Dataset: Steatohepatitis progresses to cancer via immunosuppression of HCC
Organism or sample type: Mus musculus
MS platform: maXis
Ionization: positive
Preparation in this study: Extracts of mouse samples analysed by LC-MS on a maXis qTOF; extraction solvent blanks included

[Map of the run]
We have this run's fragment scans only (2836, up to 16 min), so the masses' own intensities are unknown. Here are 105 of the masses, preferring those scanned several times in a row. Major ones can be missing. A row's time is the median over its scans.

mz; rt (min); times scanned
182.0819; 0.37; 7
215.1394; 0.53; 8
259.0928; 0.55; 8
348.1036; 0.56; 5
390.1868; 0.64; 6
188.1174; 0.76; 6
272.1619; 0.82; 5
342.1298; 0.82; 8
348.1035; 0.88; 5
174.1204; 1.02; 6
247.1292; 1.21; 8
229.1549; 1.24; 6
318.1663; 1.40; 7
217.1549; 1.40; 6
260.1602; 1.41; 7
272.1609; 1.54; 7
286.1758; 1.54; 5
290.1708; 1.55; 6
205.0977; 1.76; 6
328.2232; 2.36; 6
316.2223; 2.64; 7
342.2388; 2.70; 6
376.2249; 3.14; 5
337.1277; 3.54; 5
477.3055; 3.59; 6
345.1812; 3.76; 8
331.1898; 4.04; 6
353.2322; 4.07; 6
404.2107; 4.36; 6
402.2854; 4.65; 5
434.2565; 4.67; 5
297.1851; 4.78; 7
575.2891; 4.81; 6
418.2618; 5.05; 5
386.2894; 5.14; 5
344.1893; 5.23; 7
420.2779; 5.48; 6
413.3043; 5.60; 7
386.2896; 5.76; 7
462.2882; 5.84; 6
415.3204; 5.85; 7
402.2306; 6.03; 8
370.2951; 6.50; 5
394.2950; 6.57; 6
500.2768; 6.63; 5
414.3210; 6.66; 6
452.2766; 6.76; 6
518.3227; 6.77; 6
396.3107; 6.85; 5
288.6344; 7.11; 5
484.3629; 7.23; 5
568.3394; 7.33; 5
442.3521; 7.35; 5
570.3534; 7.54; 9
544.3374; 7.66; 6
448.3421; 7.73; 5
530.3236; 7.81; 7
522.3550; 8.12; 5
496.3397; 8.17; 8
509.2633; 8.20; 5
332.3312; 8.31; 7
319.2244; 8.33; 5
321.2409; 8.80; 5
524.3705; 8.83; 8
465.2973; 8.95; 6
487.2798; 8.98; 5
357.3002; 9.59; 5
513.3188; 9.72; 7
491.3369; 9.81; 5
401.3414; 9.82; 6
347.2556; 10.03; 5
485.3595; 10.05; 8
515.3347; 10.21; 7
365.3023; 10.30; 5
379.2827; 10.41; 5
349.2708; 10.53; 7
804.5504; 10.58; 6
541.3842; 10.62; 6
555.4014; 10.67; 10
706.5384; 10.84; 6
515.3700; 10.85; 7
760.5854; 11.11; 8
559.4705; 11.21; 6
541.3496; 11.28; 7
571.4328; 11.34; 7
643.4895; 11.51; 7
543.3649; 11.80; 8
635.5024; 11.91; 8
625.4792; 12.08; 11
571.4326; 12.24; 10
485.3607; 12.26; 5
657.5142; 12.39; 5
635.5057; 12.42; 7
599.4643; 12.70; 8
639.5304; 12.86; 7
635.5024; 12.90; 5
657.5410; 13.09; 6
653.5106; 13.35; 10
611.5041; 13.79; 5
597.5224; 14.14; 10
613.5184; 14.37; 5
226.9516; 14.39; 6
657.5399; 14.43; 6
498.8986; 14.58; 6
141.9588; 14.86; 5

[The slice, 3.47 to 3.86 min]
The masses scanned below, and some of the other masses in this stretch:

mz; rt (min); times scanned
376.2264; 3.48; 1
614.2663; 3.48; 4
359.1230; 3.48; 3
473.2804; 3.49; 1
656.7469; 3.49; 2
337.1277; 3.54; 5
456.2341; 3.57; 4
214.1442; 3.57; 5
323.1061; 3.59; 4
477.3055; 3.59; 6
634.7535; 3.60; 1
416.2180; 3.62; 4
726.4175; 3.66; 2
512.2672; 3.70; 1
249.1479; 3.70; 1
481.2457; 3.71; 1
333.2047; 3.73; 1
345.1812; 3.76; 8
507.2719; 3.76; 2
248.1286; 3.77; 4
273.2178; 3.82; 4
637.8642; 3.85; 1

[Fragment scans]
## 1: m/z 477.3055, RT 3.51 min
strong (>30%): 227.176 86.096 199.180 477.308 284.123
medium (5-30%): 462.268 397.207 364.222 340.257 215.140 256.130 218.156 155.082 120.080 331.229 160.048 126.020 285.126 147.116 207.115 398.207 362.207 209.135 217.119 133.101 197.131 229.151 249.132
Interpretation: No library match. No formula scored well. By mass alone: 155.082 C7H11N2O2+, 147.116 C11H15+, 133.101 C10H13+, 120.080 C8H10N+, 86.096 C5H12N+.

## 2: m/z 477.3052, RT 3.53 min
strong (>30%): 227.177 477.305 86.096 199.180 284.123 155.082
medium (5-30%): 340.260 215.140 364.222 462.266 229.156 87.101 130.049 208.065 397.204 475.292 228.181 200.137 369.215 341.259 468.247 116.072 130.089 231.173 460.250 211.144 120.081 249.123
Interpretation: C23H42N4NaO5+; most likely C23H42N4O5 as [M+Na]+. No structure assigned. Another ion of the same compound would help confirm this. Confidence 0.88.
Assigned peaks: 477.305 precursor | 341.259 C22H33N2O+ | 249.123 C13H17N2O3+ | 215.140 C13H20NaO+ | 211.144 C11H19N2O2+ | 200.137 C7H19N3NaO2+ | 199.180 C11H23N2O+ | 155.082 C7H11N2O2+ | 130.049 C5H8NO3+ | 120.081 C8H10N+ | 86.096 C5H12N+

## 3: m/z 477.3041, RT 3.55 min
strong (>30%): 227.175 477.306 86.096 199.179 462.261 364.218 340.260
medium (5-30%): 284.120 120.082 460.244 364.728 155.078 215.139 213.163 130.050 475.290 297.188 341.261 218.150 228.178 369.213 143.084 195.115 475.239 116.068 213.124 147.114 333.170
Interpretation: C23H42N4NaO5+; most likely C23H42N4O5 as [M+Na]+. No structure assigned. Another ion of the same compound would help confirm this. Confidence 0.91.
Assigned peaks: 477.306 precursor | 227.175 C12H23N2O2+ | 215.139 C10H19N2O3+ | 213.163 C16H21+ | 130.050 C5H8NO3+ | 86.096 C5H12N+

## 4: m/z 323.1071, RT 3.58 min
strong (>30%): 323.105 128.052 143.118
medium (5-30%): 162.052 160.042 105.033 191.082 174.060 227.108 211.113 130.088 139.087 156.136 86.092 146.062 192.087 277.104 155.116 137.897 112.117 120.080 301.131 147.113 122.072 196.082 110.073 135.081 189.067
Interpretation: Tentative composition C15H19N2O4S+. A better scan would help confirm this.

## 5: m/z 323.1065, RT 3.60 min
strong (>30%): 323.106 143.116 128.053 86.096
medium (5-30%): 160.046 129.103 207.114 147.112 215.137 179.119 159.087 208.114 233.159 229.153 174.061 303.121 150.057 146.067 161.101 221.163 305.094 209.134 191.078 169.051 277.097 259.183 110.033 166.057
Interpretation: Tentative composition C15H19N2O4S+. A better scan would help confirm this.

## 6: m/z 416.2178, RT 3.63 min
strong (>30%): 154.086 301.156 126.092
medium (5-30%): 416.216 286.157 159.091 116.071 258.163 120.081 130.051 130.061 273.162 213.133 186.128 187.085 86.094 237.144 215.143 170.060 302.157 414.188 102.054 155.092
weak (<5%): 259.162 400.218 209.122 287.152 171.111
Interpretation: C22H30N3O5+; most likely C22H29N3O5 as [M+H]+. No structure assigned. Confidence 0.92.
Assigned peaks: 416.216 precursor | 301.156 C17H21N2O3+ | 286.157 C18H22O3+• | 273.162 C21H21+ | 237.144 C9H21N2O5+ | 215.143 C15H19O+ | 186.128 C13H16N+ | 170.060 C11H8NO+ | 159.091 C10H11N2+ | 154.086 C8H12NO2+ | 130.061 C4H8N3O2+ | 126.092 C7H12NO+ | 120.081 C8H10N+ | 116.071 C5H10NO2+
Chance of each structure for C22H29N3O5 [M+H]+: CCC(=O)N1CCCC1C(=O)NC(Cc1ccccc1)C(=O)N1CCCC1C(=O)O (in silico): 0.12 | not listed: 0.88

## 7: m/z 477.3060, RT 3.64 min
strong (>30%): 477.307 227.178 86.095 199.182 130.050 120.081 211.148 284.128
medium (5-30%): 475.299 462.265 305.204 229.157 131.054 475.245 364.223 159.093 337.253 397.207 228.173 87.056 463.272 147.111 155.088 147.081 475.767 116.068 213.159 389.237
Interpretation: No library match. No formula scored well. By mass alone: 130.050 C5H8NO3+, 120.081 C8H10N+, 87.056 C3H7N2O+.

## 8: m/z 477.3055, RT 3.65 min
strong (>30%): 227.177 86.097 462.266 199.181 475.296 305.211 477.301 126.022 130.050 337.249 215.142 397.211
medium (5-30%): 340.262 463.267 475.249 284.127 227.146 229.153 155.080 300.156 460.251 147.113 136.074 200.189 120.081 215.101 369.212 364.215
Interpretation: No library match. No formula scored well. By mass alone: 147.113 C6H15N2O2+, 130.050 C5H8NO3+, 120.081 C8H10N+, 86.097 C5H12N+.

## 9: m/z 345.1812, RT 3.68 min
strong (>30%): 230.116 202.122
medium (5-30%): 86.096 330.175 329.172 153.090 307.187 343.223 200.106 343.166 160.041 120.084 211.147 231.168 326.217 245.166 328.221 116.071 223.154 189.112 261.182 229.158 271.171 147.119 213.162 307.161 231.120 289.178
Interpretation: C19H25N2O4+; most likely C19H24N2O4 as [M+H]+. No structure assigned. Confidence 0.86.
Assigned peaks: 289.178 C18H25O3+ (CN2O lost) | 245.166 C15H21N2O+ | 230.116 C14H16NO2+ | 229.158 C16H21O+ | 202.122 C13H16NO+ | 189.112 C9H17O4+ | 116.071 C5H10NO2+ | 86.096 C5H12N+

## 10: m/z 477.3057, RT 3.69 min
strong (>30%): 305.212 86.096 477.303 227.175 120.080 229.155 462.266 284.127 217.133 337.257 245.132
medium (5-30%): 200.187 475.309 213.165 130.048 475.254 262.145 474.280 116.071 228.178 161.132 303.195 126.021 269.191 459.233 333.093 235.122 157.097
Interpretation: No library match. No formula scored well. By mass alone: 161.132 C12H17+, 157.097 C7H13N2O2+, 120.080 C8H10N+, 116.071 C5H10NO2+, 86.096 C5H12N+.

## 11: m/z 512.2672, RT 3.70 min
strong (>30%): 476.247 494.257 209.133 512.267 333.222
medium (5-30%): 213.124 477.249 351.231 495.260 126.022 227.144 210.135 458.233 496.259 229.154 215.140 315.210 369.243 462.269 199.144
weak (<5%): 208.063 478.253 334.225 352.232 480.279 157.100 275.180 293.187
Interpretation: Ion formula C26H42NO7S+; adduct and structure open. Confidence 1.00.
Assigned peaks: 512.267 precursor | 494.257 C26H40NO6S+ (H2O lost) | 476.247 C26H38NO5S+ (2 H2O lost) | 369.243 C24H33O3+ | 351.231 C24H31O2+ | 333.222 C24H29O+ | 315.210 C24H27+ | 209.133 C16H17+ | 208.063 C7H14NO4S+ | 126.022 C2H8NO3S+

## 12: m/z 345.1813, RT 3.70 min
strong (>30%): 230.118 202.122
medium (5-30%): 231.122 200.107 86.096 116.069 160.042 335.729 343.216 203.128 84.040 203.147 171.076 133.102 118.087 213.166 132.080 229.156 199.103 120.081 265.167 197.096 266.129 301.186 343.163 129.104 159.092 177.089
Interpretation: Tentative composition C19H25N2O4+. Confidence 0.61.
Assigned peaks: 230.118 C14H16NO2+ | 229.156 C11H21N2O3+ | 202.122 C13H16NO+ | 200.107 C13H14NO+ | 197.096 C14H13O+ | 171.076 C7H11N2O3+ | 159.092 C10H11N2+ | 133.102 C10H13+ | 132.080 C9H10N+ | 120.081 C8H10N+ | 118.087 C5H12NO2+ | 86.096 C5H12N+

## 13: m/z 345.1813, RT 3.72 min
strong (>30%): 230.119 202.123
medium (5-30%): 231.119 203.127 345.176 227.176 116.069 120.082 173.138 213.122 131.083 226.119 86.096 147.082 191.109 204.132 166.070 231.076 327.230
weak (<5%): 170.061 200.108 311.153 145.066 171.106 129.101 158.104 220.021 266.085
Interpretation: Tentative composition C19H25N2O4+.

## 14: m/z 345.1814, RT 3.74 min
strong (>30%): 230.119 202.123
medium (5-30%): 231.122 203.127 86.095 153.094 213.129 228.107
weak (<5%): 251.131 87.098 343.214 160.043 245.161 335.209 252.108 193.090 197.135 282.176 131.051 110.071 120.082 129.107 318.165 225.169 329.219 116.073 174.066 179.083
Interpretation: C19H25N2O4+; most likely C19H24N2O4 as [M+H]+. No structure assigned. A better scan would help confirm this. Confidence 0.78.
Assigned peaks: 230.119 C14H16NO2+ | 202.123 C13H16NO+

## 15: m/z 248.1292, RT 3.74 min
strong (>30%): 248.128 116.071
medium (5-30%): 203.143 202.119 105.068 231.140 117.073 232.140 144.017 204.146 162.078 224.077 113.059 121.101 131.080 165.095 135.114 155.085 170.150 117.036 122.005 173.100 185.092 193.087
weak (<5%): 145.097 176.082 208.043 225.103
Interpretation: Tentative composition C14H18NO3+.

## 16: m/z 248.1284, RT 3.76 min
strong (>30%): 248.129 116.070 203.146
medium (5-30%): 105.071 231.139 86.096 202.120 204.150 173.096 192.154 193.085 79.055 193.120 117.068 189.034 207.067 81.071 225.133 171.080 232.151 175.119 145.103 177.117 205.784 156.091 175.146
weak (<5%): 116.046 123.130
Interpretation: C14H18NO3+; most likely C14H17NO3 as [M+H]+. No structure assigned.

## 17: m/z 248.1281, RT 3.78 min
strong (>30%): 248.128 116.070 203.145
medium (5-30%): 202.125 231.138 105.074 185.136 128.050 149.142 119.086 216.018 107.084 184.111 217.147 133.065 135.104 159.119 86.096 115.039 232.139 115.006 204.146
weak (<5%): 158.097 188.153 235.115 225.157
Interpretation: C14H18NO3+; most likely C14H17NO3 as [M+H]+. No structure assigned.

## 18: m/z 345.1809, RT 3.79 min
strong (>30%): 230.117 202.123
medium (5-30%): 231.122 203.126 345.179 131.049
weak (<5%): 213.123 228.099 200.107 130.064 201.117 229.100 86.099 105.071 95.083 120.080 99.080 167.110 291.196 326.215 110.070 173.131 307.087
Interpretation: C19H25N2O4+; most likely C19H24N2O4 as [M+H]+. No structure assigned. Confidence 0.74.
Assigned peaks: 345.179 precursor | 230.117 C14H16NO2+ | 202.123 C13H16NO+ | 131.049 C9H7O+
Chance of each structure for C19H24N2O4 [M+H]+: CC(C)C(NC(=O)C=Cc1ccccc1)C(=O)N1CCCC1C(=O)O: 0.16 | O=C(O)C1CCCN1C(=O)C1CCCN1C(=O)CCc1ccccc1 (in silico): 0.07 | not listed: 0.77

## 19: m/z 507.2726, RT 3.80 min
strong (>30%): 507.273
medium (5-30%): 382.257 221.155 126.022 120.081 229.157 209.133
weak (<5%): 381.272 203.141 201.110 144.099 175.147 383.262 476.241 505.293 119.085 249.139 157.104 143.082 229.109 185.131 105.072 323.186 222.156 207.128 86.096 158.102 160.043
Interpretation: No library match. No formula scored well. By mass alone: 120.081 C8H10N+, 119.085 C9H11+, 86.096 C5H12N+.

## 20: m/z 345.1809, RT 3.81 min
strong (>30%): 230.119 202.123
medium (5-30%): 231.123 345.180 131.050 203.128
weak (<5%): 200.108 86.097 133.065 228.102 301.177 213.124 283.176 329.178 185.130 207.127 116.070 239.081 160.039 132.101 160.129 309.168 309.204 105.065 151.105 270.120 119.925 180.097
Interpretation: C19H25N2O4+; most likely C19H24N2O4 as [M+H]+. No structure assigned. Confidence 0.74.
Assigned peaks: 345.180 precursor | 230.119 C14H16NO2+ | 202.123 C13H16NO+
Chance of each structure for C19H24N2O4 [M+H]+: CC(C)C(NC(=O)C=Cc1ccccc1)C(=O)N1CCCC1C(=O)O: 0.16 | O=C(O)C1CCCN1C(=O)C1CCCN1C(=O)CCc1ccccc1 (in silico): 0.07 | not listed: 0.77

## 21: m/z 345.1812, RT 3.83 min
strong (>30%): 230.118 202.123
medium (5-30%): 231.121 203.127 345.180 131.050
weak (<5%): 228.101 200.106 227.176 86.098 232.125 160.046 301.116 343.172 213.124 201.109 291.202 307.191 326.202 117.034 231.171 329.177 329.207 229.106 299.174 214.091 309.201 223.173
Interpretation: C19H25N2O4+; most likely C19H24N2O4 as [M+H]+. No structure assigned. Confidence 0.74.
Assigned peaks: 345.180 precursor | 230.118 C14H16NO2+ | 202.123 C13H16NO+ | 131.050 C9H7O+
Chance of each structure for C19H24N2O4 [M+H]+: CC(C)C(NC(=O)C=Cc1ccccc1)C(=O)N1CCCC1C(=O)O: 0.16 | O=C(O)C1CCCN1C(=O)C1CCCN1C(=O)CCc1ccccc1 (in silico): 0.07 | not listed: 0.77

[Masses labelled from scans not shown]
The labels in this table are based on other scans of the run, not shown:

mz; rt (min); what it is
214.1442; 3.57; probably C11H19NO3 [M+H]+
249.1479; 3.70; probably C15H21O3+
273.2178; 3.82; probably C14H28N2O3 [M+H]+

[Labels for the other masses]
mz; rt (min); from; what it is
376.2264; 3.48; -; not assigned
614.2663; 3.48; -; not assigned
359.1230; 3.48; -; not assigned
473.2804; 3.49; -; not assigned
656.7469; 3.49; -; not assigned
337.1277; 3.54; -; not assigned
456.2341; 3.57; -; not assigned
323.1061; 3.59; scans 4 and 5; tentatively C15H19N2O4S+
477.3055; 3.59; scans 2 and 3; probably C23H42N4O5 [M+Na]+
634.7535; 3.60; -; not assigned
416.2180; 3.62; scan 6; probably C22H29N3O5 [M+H]+
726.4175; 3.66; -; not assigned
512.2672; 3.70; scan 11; C26H42NO7S+
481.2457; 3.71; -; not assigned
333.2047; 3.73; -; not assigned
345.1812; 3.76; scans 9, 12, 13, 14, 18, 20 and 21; probably C19H24N2O4 [M+H]+
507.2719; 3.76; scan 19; not assigned
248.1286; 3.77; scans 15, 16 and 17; probably C14H17NO3 [M+H]+
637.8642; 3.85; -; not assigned